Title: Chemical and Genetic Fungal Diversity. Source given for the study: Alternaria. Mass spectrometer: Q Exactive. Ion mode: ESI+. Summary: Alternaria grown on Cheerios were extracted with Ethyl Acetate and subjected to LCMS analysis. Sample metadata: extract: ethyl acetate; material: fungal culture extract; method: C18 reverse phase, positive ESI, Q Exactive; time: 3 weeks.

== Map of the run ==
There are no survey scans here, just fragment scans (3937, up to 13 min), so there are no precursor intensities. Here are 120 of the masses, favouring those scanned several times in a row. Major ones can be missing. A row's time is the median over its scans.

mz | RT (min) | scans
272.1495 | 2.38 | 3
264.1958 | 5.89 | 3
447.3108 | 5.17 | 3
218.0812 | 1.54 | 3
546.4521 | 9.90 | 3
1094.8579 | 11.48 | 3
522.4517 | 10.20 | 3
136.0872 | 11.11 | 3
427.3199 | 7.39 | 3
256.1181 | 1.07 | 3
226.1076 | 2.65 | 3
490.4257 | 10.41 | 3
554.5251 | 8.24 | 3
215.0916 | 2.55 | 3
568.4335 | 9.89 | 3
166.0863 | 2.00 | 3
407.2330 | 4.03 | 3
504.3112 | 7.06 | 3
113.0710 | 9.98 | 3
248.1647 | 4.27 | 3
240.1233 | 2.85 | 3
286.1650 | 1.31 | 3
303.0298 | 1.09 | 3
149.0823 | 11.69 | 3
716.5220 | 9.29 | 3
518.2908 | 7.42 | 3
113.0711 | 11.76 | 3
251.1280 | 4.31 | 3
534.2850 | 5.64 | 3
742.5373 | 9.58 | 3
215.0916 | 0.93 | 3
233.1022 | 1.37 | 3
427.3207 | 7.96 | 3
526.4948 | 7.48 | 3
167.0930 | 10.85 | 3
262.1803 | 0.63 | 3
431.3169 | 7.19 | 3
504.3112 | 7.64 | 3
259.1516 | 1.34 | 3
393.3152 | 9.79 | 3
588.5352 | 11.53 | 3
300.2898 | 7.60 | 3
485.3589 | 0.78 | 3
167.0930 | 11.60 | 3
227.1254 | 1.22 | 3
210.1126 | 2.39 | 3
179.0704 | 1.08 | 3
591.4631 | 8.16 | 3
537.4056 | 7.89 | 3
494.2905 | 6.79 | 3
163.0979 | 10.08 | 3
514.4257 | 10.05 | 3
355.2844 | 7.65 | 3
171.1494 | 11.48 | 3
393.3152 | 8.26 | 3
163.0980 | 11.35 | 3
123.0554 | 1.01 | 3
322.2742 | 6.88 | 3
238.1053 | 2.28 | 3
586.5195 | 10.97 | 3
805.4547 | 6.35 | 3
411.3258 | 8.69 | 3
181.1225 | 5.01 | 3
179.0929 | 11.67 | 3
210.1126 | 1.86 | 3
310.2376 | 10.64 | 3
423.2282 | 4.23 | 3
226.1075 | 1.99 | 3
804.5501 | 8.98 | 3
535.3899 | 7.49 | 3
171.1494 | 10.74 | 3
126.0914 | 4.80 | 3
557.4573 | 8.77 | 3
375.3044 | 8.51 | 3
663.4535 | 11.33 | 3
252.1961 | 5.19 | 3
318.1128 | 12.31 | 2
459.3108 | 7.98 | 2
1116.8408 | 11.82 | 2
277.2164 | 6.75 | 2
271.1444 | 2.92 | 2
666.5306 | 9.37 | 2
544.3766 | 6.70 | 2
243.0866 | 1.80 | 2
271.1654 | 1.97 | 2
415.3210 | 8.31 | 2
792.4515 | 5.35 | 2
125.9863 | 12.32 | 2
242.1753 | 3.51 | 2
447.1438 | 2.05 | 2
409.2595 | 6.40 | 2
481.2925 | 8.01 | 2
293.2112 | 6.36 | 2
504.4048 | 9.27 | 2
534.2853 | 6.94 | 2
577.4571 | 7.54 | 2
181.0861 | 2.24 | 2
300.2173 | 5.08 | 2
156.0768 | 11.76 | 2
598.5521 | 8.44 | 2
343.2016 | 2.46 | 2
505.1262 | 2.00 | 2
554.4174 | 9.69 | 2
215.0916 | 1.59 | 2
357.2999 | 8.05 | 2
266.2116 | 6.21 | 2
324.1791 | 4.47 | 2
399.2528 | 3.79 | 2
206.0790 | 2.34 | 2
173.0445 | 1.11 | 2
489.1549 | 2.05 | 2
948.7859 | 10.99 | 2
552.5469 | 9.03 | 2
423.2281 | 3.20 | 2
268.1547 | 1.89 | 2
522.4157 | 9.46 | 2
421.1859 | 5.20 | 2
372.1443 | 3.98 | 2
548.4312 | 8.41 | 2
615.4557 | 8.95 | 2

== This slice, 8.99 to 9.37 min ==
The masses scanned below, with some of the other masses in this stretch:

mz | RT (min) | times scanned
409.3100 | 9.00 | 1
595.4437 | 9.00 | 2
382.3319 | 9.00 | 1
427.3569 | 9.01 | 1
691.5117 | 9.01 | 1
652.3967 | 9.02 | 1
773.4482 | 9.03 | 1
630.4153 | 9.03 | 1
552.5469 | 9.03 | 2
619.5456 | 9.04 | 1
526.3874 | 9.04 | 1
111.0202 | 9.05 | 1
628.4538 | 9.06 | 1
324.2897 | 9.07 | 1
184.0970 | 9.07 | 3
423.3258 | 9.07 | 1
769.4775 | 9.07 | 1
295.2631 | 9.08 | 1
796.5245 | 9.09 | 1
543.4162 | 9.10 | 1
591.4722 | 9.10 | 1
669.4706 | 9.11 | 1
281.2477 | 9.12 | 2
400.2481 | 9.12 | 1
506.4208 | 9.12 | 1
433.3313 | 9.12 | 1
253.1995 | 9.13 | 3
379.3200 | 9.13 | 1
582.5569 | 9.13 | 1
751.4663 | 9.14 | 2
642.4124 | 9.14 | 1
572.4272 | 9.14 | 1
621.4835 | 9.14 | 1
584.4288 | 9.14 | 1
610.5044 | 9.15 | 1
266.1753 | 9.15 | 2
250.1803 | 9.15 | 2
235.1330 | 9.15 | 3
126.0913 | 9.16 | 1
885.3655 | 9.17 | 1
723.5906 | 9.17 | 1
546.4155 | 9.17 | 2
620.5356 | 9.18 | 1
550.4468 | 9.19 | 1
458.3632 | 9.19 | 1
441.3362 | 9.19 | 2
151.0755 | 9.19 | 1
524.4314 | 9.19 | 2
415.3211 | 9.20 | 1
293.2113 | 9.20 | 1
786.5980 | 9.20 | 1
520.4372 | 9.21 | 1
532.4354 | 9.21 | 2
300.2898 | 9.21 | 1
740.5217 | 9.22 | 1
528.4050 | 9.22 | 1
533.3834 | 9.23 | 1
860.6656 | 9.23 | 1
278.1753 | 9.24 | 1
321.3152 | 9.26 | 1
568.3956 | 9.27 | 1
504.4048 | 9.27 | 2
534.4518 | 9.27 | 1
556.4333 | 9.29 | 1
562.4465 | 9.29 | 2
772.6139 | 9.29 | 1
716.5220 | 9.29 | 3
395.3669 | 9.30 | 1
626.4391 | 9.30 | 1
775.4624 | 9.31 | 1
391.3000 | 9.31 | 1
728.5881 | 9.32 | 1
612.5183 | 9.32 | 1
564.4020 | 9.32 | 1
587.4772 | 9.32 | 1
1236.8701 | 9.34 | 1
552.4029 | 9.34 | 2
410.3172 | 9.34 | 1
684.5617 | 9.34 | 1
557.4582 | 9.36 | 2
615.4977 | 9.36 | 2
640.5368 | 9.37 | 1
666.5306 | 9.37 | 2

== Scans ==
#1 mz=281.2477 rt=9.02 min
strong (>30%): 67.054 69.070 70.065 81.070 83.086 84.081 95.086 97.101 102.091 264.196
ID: Low-mass fragments fit 97.101 C7H13+, 95.086 C7H11+, 83.086 C6H11+, 81.070 C6H9+, 70.065 C4H8N+, 69.070 C5H9+, 67.054 C5H7+.

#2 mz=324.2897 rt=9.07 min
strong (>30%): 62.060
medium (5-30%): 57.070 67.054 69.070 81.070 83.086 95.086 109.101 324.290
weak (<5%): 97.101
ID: A weak lead: NAE 18:2, C20H37NO2, [M+H]+. (p = 0.68).
Peak formulas, by exact mass: 324.290 = C20H38NO2+ (precursor); 109.101 = C8H13+; 97.101 = C7H13+; 95.086 = C7H11+; 83.086 = C6H11+; 81.070 = C6H9+; 69.070 = C5H9+; 67.054 = C5H7+; 62.060 = C2H8NO+; 57.070 = C4H9+

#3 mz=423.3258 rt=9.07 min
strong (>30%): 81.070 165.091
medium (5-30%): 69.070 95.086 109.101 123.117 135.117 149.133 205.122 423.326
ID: Ion formula C29H43O2+; adduct and structure open. (p = 1.00). Class: Prenol lipids.
Peak formulas, by exact mass: 423.326 = C29H43O2+ (precursor); 205.122 = C13H17O2+; 165.091 = C10H13O2+; 149.133 = C11H17+; 135.117 = C10H15+; 123.117 = C9H15+; 109.101 = C8H13+; 95.086 = C7H11+; 81.070 = C6H9+; 69.070 = C5H9+

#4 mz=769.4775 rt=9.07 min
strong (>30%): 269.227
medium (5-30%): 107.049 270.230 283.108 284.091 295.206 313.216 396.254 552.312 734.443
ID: Low-mass fragments fit 107.049 C7H7O+.

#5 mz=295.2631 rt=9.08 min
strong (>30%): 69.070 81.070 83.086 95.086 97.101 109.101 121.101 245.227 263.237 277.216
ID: FA 18:1;O methyl ester, C19H36O3, [M+H-H2O]+ (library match). Belongs to fatty acid ester.
Peak formulas, by exact mass: 263.237 = C18H31O+ loss of CH4O; 245.227 = C18H29+; 121.101 = C9H13+; 109.101 = C8H13+; 97.101 = C7H13+; 95.086 = C7H11+; 83.086 = C6H11+; 81.070 = C6H9+; 69.070 = C5H9+

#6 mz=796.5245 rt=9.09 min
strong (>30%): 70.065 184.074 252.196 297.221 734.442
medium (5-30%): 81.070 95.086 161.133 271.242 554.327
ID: Low-mass fragments fit 161.133 C12H17+, 95.086 C7H11+, 81.070 C6H9+, 70.065 C4H8N+.

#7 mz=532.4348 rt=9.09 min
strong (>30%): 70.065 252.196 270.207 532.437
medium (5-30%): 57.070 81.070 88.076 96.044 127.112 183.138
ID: Ion formula C33H58NO4+; adduct and structure open. (p = 0.98).
Peak formulas, by exact mass: 532.437 = C33H58NO4+ (precursor); 270.207 = C15H28NO3+; 252.196 = C15H26NO2+; 183.138 = C11H19O2+; 127.112 = C8H15O+; 96.044 = C5H6NO+; 88.076 = C4H10NO+; 81.070 = C6H9+; 70.065 = C4H8N+; 57.070 = C4H9+

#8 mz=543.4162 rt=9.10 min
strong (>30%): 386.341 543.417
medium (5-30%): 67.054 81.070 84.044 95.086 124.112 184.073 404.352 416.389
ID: Candidate ion formulas, none certain: C33H55N2O4+, score 0.83. Assuming C33H55N2O4+: assigned product ions: 416.389 C28H50NO+, 404.352 C26H46NO2+, 386.341 C26H44NO+, 124.112 C8H14N+, 95.086 C7H11+, 84.044 C4H6NO+, 81.070 C6H9+, 67.054 C5H7+.

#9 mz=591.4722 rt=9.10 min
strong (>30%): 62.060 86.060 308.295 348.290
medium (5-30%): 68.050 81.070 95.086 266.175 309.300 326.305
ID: Candidate ion formulas, none certain: C35H63N2O5+, score 0.27. Low-mass fragments fit 95.086 C7H11+, 86.060 C4H8NO+, 81.070 C6H9+, 68.050 C4H6N+, 62.060 C2H8NO+.

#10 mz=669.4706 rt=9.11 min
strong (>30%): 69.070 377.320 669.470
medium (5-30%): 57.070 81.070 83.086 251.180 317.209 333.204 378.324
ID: Ion formula probably C39H66NaO7+.
Peak formulas, by exact mass: 669.470 = C39H66NaO7+ (precursor); 377.320 = C28H41+; 333.204 = C18H30NaO4+; 317.209 = C18H30NaO3+; 251.180 = C19H23+; 83.086 = C6H11+; 81.070 = C6H9+; 69.070 = C5H9+; 57.070 = C4H9+

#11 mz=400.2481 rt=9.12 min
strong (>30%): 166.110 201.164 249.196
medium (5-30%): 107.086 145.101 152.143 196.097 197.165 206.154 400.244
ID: Ion formula probably C24H34NO4+. (p = 0.86).
Peak formulas, by exact mass: 206.154 = C13H20NO+; 201.164 = C15H21+; 196.097 = C10H14NO3+; 152.143 = C10H18N+; 145.101 = C11H13+; 107.086 = C8H11+

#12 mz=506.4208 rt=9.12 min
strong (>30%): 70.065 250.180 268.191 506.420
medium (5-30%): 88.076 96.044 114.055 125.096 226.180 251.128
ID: Ion formula probably C31H56NO4+. (p = 0.63).
Peak formulas, by exact mass: 506.420 = C31H56NO4+ (precursor); 268.191 = C15H26NO3+; 251.128 = C14H19O4+; 250.180 = C15H24NO2+; 226.180 = C13H24NO2+; 125.096 = C8H13O+; 114.055 = C5H8NO2+; 96.044 = C5H6NO+; 88.076 = C4H10NO+; 70.065 = C4H8N+

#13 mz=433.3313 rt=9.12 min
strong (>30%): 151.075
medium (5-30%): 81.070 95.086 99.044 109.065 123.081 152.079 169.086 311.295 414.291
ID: Ion formula C27H45O4+; adduct and structure open. (p = 0.92).
Peak formulas, by exact mass: 311.295 = C20H39O2+; 169.086 = C9H13O3+; 151.075 = C9H11O2+; 123.081 = C8H11O+; 109.065 = C7H9O+; 99.044 = C5H7O2+; 95.086 = C7H11+; 81.070 = C6H9+

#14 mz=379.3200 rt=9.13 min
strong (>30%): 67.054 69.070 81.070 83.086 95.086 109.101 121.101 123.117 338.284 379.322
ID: A weak lead: FA 24:3;O, C24H42O3, [M+H]+. (p = 0.50).
Peak formulas, by exact mass: 379.322 = C24H43O3+ (precursor); 123.117 = C9H15+; 121.101 = C9H13+; 109.101 = C8H13+; 95.086 = C7H11+; 83.086 = C6H11+; 81.070 = C6H9+; 69.070 = C5H9+; 67.054 = C5H7+

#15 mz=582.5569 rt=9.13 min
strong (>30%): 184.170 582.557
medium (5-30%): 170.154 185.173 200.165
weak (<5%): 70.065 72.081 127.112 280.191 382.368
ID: Ion formula probably C35H72N3O3+. A better scan would help confirm this. (p = 0.72).
Peak formulas, by exact mass: 582.557 = C35H72N3O3+ (precursor); 382.368 = C24H48NO2+; 280.191 = C16H26NO3+; 200.165 = C11H22NO2+; 184.170 = C11H22NO+; 170.154 = C10H20NO+; 127.112 = C8H15O+

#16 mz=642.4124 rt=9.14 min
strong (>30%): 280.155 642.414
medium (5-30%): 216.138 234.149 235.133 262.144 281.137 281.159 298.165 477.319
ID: Ion formula probably C36H61KNO6+. This ion alone may not settle the call. (p = 0.65).
Peak formulas, by exact mass: 642.414 = C36H61KNO6+ (precursor); 298.165 = C15H24NO5+; 280.155 = C15H22NO4+; 262.144 = C15H20NO3+; 235.133 = C14H19O3+; 234.149 = C14H20NO2+; 216.138 = C14H18NO+

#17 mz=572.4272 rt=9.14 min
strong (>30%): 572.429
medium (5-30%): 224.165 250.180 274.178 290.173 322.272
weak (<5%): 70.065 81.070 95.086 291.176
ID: Likely formula C33H59NO5 ([M+Na]+, ion C33H59NNaO5+). This ion alone may not settle the call. (p = 0.82).
Peak formulas, by exact mass: 572.429 = C33H59NNaO5+ (precursor); 322.272 = C18H37NNaO2+; 290.173 = C15H25NNaO3+; 274.178 = C15H25NNaO2+; 250.180 = C15H24NO2+; 224.165 = C13H22NO2+; 95.086 = C7H11+; 81.070 = C6H9+; 70.065 = C4H8N+

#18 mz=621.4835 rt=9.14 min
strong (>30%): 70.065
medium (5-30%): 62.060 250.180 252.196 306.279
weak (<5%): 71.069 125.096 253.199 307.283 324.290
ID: Ion formula probably C36H65N2O6+. (p = 0.74).
Peak formulas, by exact mass: 306.279 = C20H36NO+; 252.196 = C15H26NO2+; 250.180 = C15H24NO2+; 70.065 = C4H8N+; 62.060 = C2H8NO+

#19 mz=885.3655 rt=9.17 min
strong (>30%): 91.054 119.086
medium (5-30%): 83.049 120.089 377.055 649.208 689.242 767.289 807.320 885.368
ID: Low-mass fragments fit 119.086 C9H11+, 91.054 C7H7+, 83.049 C5H7O+.

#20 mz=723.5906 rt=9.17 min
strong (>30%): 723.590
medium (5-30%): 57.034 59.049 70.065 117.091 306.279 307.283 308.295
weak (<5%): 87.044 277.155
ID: Low-mass fragments fit 117.091 C6H13O2+, 87.044 C4H7O2+, 70.065 C4H8N+, 59.049 C3H7O+, 57.034 C3H5O+.

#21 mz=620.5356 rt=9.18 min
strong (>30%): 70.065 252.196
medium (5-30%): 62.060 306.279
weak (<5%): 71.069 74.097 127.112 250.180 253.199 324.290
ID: Candidate ion formulas, none certain: C37H70N3O4+, score 0.27. Low-mass fragments fit 70.065 C4H8N+, 62.060 C2H8NO+.

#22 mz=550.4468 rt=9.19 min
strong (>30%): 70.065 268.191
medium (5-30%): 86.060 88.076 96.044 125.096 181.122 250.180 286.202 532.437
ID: Appears at about the same time as scan 17, and together they fit one molecule, C33H59NO5, as [M+Na]+ there and [M+H]+ here. The ion is then C33H60NO5+.
Peak formulas, by exact mass: 532.437 = C33H58NO4+ loss of H2O; 286.202 = C15H28NO4+; 268.191 = C15H26NO3+; 250.180 = C15H24NO2+; 181.122 = C11H17O2+; 125.096 = C8H13O+; 96.044 = C5H6NO+; 88.076 = C4H10NO+; 86.060 = C4H8NO+; 70.065 = C4H8N+

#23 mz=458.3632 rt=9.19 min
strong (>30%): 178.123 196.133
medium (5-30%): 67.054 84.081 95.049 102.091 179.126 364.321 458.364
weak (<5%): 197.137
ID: Likely formula C29H47NO3 ([M+H]+, ion C29H48NO3+). (p = 0.71).
Peak formulas, by exact mass: 458.364 = C29H48NO3+ (precursor); 364.321 = C23H42NO2+ loss of C6H6O; 196.133 = C11H18NO2+; 178.123 = C11H16NO+; 102.091 = C5H12NO+; 95.049 = C6H7O+; 84.081 = C5H10N+; 67.054 = C5H7+
Candidates for C29H47NO3 [M+H]+, with the chance of each: CC=CC=CC(=O)N1CCCC1COC(=O)CCCCCCCC=CCC=CCCCCC (in silico), p=0.11; none of these, p=0.89

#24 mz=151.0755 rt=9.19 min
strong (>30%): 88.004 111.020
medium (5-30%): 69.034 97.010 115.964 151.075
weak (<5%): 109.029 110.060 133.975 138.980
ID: Ion formula probably C9H11O2+. Much of the strong signal is not assigned to this ion.

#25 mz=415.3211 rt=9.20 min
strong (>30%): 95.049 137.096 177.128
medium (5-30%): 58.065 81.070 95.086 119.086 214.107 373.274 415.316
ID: Ion formula probably C27H43O3+. (p = 0.86).
Peak formulas, by exact mass: 373.274 = C24H37O3+ loss of C3H6; 177.128 = C12H17O+; 137.096 = C9H13O+; 119.086 = C9H11+; 95.086 = C7H11+; 95.049 = C6H7O+; 81.070 = C6H9+
Candidates, with the chance of each: Calcitetrol, C=C1C(=CC=C2CCCC3(C)C2CCC3C(C)CCC(O)C(C)(C)O)CC(O)CC1O as [M+H-H2O]+, p=0.07; delta7-Dafachronic acid, CC(CCCC(C)C1CCC2C3=CCC4CC(=O)CCC4(C)C3CCC21C)C(=O)O as [M+H]+, p=0.03; none of these, p=0.90

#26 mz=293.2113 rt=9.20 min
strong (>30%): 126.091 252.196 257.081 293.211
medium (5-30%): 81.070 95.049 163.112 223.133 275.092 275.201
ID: Ion formula C18H29O3+; adduct and structure open. Much of the strong signal is not assigned to this ion.

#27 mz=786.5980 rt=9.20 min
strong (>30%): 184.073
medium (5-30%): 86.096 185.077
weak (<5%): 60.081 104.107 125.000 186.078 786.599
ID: [M+H]+ of PC 36:2, C44H84NO8P (rule-based lipid annotation).
Peak formulas, by exact mass: 786.599 = C44H85NO8P+ (precursor); 184.073 = C5H15NO4P+; 125.000 = C2H6O4P+; 86.096 = C5H12N+

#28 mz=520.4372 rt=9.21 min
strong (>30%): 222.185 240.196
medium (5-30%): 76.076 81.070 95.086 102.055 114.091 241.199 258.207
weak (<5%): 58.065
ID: C32H58NO4+ fits the precursor's mass; [M+H]+ of C32H57NO4. Structure not assigned.
Peak formulas, by exact mass: 258.207 = C14H28NO3+; 240.196 = C14H26NO2+; 222.185 = C14H24NO+; 114.091 = C6H12NO+; 102.055 = C4H8NO2+; 95.086 = C7H11+; 81.070 = C6H9+; 76.076 = C3H10NO+; 58.065 = C3H8N+

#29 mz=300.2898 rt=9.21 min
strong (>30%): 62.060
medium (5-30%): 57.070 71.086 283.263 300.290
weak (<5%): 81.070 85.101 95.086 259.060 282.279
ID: Level 2: Palmitoylethanolamide | C18H37NO2 | [M+H]+ | CCCCCCCCCCCCCCCC(=O)NCCO Lipid shorthand: NAE 16:0. The spectrum does not place double bonds or branches. (Carboximidic acids and derivatives).
Peak formulas, by exact mass: 300.290 = C18H38NO2+ (precursor); 283.263 = C18H35O2+ loss of NH3; 282.279 = C18H36NO+ loss of H2O; 95.086 = C7H11+; 85.101 = C6H13+; 81.070 = C6H9+; 71.086 = C5H11+; 62.060 = C2H8NO+; 57.070 = C4H9+

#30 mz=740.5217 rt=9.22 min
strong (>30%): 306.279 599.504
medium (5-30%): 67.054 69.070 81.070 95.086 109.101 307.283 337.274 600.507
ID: PE 36:4, C41H74NO8P, [M+H]+; phosphatidylethanolamine by its class-specific fragments. Only the total of carbons and double bonds is known.
Peak formulas, by exact mass: 599.504 = C39H67O4+; 337.274 = C21H37O3+; 306.279 = C20H36NO+; 109.101 = C8H13+; 95.086 = C7H11+; 81.070 = C6H9+; 69.070 = C5H9+; 67.054 = C5H7+

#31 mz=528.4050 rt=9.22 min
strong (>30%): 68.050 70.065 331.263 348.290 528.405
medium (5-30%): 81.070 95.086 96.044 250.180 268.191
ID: Ion formula C33H54NO4+; adduct and structure open. (p = 0.94).
Peak formulas, by exact mass: 528.405 = C33H54NO4+ (precursor); 348.290 = C22H38NO2+; 331.263 = C22H35O2+; 268.191 = C15H26NO3+; 250.180 = C15H24NO2+; 96.044 = C5H6NO+; 95.086 = C7H11+; 81.070 = C6H9+; 70.065 = C4H8N+; 68.050 = C4H6N+

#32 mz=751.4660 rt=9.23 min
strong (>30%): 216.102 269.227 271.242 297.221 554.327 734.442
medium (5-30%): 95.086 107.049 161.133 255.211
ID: Candidate ion formulas, none certain: C47H63N2O6+, score 0.18; C45H64N2NaO6+, score 0.16. Low-mass fragments fit 161.133 C12H17+, 107.049 C7H7O+, 95.086 C7H11+.

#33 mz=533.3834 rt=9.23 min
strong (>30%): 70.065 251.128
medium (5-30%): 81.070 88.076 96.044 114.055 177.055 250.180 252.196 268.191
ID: Low-mass fragments fit 114.055 C5H8NO2+, 96.044 C5H6NO+, 88.076 C4H10NO+, 81.070 C6H9+, 70.065 C4H8N+.

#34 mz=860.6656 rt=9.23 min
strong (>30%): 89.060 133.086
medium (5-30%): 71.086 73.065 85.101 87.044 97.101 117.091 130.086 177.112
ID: Likely formula C44H90O14 ([M+NH4]+, ion C44H94NO14+). (p = 0.86).
Peak formulas, by exact mass: 177.112 = C8H17O4+; 133.086 = C6H13O3+; 117.091 = C6H13O2+; 97.101 = C7H13+; 89.060 = C4H9O2+; 87.044 = C4H7O2+; 85.101 = C6H13+; 73.065 = C4H9O+; 71.086 = C5H11+
Candidates for C44H90O14 [M+NH4]+, with the chance of each: CCCCCCCCCCCCCCCCCCOCCOCCOCCOCCOCCOCCOCCOCCOCCOCCOCCOCCOCCO, p=0.51; none of these, p=0.49

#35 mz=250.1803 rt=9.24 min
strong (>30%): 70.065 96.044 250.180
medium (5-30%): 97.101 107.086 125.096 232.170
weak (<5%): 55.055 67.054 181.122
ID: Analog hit: *N1C=CCC1 with * = one 11:1;O3 acyl chain | [M+H-H2O]+ | delta -15.9949 | -O. Ion formula C15H24NO2+. The link is tentative.
Peak formulas, by exact mass: 250.180 = C15H24NO2+ (precursor); 232.170 = C15H22NO+ loss of H2O; 181.122 = C11H17O2+ loss of C4H7N; 125.096 = C8H13O+; 107.086 = C8H11+; 97.101 = C7H13+; 96.044 = C5H6NO+; 70.065 = C4H8N+; 67.054 = C5H7+; 55.055 = C4H7+

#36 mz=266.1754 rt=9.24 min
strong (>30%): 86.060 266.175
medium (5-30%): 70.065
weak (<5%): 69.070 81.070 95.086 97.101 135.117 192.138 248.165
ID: Ion formula C15H24NO3+; adduct and structure open. (p = 1.00).
Peak formulas, by exact mass: 266.175 = C15H24NO3+ (precursor); 248.165 = C15H22NO2+ loss of H2O; 192.138 = C12H18NO+ loss of C3H6O2; 135.117 = C10H15+; 97.101 = C7H13+; 95.086 = C7H11+; 86.060 = C4H8NO+; 81.070 = C6H9+; 70.065 = C4H8N+; 69.070 = C5H9+

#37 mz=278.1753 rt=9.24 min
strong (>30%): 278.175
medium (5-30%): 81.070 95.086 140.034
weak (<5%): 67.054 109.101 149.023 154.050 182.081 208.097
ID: Likely formula C16H23NO3 ([M+H]+, ion C16H24NO3+). (p = 0.90).
Peak formulas, by exact mass: 278.175 = C16H24NO3+ (precursor); 208.097 = C11H14NO3+ loss of C5H10; 182.081 = C9H12NO3+ loss of C7H12; 154.050 = C7H8NO3+; 149.023 = C8H5O3+; 140.034 = C6H6NO3+; 109.101 = C8H13+; 95.086 = C7H11+; 81.070 = C6H9+; 67.054 = C5H7+
Candidates for C16H23NO3 [M+H]+, with the chance of each: Cordypyridone B, C=CC1(C)CC(C)CC(C)C1c1c(O)ccn(O)c1=O, p=0.33; CC1CC(C)C2c3c(ccn(O)c3=O)OC(C)C2(C)C1, p=0.16; C=CCC1CC(C)CC(C)C1c1c(O)ccn(O)c1=O, p=0.12; Hypocrellutin A, CC1CC(C)C2c3c(ccn(O)c3=O)OC(C)(C1)C2C, p=0.10; none of these, p=0.29

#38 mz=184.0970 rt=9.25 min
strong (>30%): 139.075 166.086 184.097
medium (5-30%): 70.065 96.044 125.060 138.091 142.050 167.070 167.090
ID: Likely formula C9H13NO3 ([M+H]+, ion C9H14NO3+). (p = 0.79).
Peak formulas, by exact mass: 184.097 = C9H14NO3+ (precursor); 167.070 = C9H11O3+ loss of NH3; 166.086 = C9H12NO2+ loss of H2O; 142.050 = C6H8NO3+ loss of C3H6; 139.075 = C8H11O2+ loss of CH3NO; 138.091 = C8H12NO+ loss of CH2O2; 125.060 = C7H9O2+ loss of C2H5NO; 96.044 = C5H6NO+ loss of C4H8O2; 70.065 = C4H8N+
Candidates for C9H13NO3 [M+H]+, with the chance of each: 3-Aipta, CC(=O)C1=C(O)C(C(C)C)NC1=O, p=0.16; none of these, p=0.84

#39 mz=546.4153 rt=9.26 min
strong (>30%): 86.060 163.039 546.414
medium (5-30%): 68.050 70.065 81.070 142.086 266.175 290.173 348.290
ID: Ion formula C33H56NO5+; adduct and structure open. (p = 0.98).
Peak formulas, by exact mass: 546.414 = C33H56NO5+ (precursor); 348.290 = C22H38NO2+; 266.175 = C15H24NO3+; 163.039 = C9H7O3+; 142.086 = C7H12NO2+; 86.060 = C4H8NO+; 81.070 = C6H9+; 70.065 = C4H8N+; 68.050 = C4H6N+

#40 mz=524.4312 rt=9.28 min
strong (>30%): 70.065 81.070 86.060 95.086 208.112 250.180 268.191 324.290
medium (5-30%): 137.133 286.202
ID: Ion formula C31H58NO5+; adduct and structure open. (p = 0.98).
Peak formulas, by exact mass: 324.290 = C20H38NO2+; 286.202 = C15H28NO4+; 268.191 = C15H26NO3+; 250.180 = C15H24NO2+; 208.112 = C15H14N+; 137.133 = C10H17+; 95.086 = C7H11+; 86.060 = C4H8NO+; 81.070 = C6H9+; 70.065 = C4H8N+

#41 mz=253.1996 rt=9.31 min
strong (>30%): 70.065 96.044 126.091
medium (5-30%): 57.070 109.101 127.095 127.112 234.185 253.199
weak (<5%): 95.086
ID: Ion formula C15H26NO2+; adduct and structure open. What was isolated is the M+1 isotope of that ion. (p = 0.97)

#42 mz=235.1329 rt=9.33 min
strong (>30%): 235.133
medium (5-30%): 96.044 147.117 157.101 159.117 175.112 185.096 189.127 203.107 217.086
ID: Losses from the precursor: CH4O to 203.107, CH2O2 to 189.127, C2H4O2 to 175.112. Low-mass fragments fit 159.117 C12H15+, 157.101 C12H13+, 147.117 C11H15+.

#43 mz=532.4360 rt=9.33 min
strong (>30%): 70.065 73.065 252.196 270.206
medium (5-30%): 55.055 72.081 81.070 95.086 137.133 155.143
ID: Ion formula C33H58NO4+; adduct and structure open. (p = 0.98).
Peak formulas, by exact mass: 270.206 = C15H28NO3+; 252.196 = C15H26NO2+; 155.143 = C10H19O+; 137.133 = C10H17+; 95.086 = C7H11+; 81.070 = C6H9+; 73.065 = C4H9O+; 72.081 = C4H10N+; 70.065 = C4H8N+; 55.055 = C4H7+

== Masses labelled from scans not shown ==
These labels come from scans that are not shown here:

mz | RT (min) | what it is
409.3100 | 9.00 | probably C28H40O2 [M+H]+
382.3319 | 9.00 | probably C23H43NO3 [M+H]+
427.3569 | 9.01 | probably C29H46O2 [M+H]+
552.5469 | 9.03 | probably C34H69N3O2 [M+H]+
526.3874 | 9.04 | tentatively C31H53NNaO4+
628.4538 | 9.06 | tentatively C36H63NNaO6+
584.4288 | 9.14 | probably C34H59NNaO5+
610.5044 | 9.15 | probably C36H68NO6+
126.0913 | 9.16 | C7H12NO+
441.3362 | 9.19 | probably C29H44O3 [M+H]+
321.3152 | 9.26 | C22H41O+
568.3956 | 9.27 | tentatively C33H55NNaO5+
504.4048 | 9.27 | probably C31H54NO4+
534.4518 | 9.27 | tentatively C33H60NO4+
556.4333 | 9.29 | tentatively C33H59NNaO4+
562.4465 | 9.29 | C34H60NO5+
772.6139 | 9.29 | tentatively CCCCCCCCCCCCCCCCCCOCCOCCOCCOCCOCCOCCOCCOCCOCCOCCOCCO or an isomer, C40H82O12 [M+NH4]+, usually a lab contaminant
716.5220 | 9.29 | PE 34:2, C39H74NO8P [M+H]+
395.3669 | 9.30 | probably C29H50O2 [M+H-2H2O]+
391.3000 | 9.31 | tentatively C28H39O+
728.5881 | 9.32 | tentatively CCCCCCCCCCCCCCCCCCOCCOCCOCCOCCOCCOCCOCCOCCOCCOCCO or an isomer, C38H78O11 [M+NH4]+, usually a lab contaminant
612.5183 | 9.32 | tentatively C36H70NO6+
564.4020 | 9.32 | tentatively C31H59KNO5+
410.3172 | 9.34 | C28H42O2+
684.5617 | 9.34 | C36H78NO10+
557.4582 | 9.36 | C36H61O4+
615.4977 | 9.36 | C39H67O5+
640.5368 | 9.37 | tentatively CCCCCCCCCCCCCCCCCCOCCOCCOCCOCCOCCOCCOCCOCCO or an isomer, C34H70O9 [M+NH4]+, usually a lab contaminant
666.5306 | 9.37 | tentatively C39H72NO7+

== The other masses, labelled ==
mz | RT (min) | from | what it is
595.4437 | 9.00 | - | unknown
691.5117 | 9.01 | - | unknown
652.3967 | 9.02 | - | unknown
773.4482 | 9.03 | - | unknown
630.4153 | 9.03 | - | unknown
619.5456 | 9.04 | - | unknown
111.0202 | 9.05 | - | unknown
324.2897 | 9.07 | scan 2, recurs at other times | tentatively NAE 18:2, C20H37NO2 [M+H]+ (perhaps background, or a peak's tail)
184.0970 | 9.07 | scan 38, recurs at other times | probably C9H13NO3 [M+H]+ (perhaps background, or a peak's tail)
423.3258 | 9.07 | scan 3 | C29H43O2+
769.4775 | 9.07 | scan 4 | unknown
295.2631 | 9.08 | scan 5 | putatively FA 18:1;O methyl ester, C19H36O3 [M+H-H2O]+
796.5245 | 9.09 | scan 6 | unknown
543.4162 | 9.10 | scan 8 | unknown
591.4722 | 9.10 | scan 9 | unknown
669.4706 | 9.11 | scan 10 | tentatively C39H66NaO7+
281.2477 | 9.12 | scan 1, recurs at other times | unknown (perhaps background, or a peak's tail)
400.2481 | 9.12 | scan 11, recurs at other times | tentatively C24H34NO4+ (perhaps background, or a peak's tail)
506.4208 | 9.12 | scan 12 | tentatively C31H56NO4+
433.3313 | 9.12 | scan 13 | C27H45O4+
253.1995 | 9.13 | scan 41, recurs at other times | perhaps an isotope peak of C15H26NO2+ (perhaps background, or a peak's tail)
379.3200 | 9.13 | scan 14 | tentatively FA 24:3;O, C24H42O3 [M+H]+
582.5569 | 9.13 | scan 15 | tentatively C35H72N3O3+
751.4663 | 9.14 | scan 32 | unknown
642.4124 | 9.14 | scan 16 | tentatively C36H61KNO6+
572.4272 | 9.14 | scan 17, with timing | probably [M+Na]+ of the molecule that gives 550.4468 (C33H59NO5)
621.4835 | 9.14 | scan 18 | tentatively C36H65N2O6+
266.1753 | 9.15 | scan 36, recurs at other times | C15H24NO3+ (perhaps background, or a peak's tail)
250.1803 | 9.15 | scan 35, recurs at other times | C15H24NO2+ (perhaps background, or a peak's tail)
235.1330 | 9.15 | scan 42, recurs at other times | unknown (perhaps background, or a peak's tail)
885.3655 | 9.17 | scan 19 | unknown
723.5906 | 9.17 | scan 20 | unknown
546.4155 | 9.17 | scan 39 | C33H56NO5+
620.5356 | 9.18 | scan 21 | unknown
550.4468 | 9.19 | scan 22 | probably C33H59NO5 [M+H]+
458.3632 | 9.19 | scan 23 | probably C29H47NO3 [M+H]+
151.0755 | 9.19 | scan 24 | tentatively C9H11O2+ (the spectrum may be mixed)
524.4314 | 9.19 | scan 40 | C31H58NO5+
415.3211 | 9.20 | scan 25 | tentatively C27H43O3+
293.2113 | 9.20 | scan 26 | probably C18H29O3+ (the spectrum may be mixed)
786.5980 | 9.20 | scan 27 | PC 36:2, C44H84NO8P [M+H]+
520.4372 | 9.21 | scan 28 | probably C32H57NO4 [M+H]+
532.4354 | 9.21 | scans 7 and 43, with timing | probably [M+H-H2O]+ of the molecule that gives 550.4468 (C33H59NO5)
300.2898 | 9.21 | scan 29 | putatively Palmitoylethanolamide or an isomer, C18H37NO2 [M+H]+
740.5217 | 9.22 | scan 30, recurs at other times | PE 36:4, C41H74NO8P [M+H]+ (perhaps background, or a peak's tail)
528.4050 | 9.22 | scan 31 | C33H54NO4+
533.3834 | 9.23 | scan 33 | unknown
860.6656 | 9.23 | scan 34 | probably C44H90O14 [M+NH4]+
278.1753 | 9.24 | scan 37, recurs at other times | probably C16H23NO3 [M+H]+ (perhaps background, or a peak's tail)
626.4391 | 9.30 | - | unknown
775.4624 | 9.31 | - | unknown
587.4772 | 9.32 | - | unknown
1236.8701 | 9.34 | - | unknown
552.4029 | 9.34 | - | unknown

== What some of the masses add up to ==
- At 9.19 min, 3 masses probably come from one molecule, C33H59NO5: 550.4468 [M+H]+, 572.4272 [M+Na]+ and 532.4354 [M+H-H2O]+.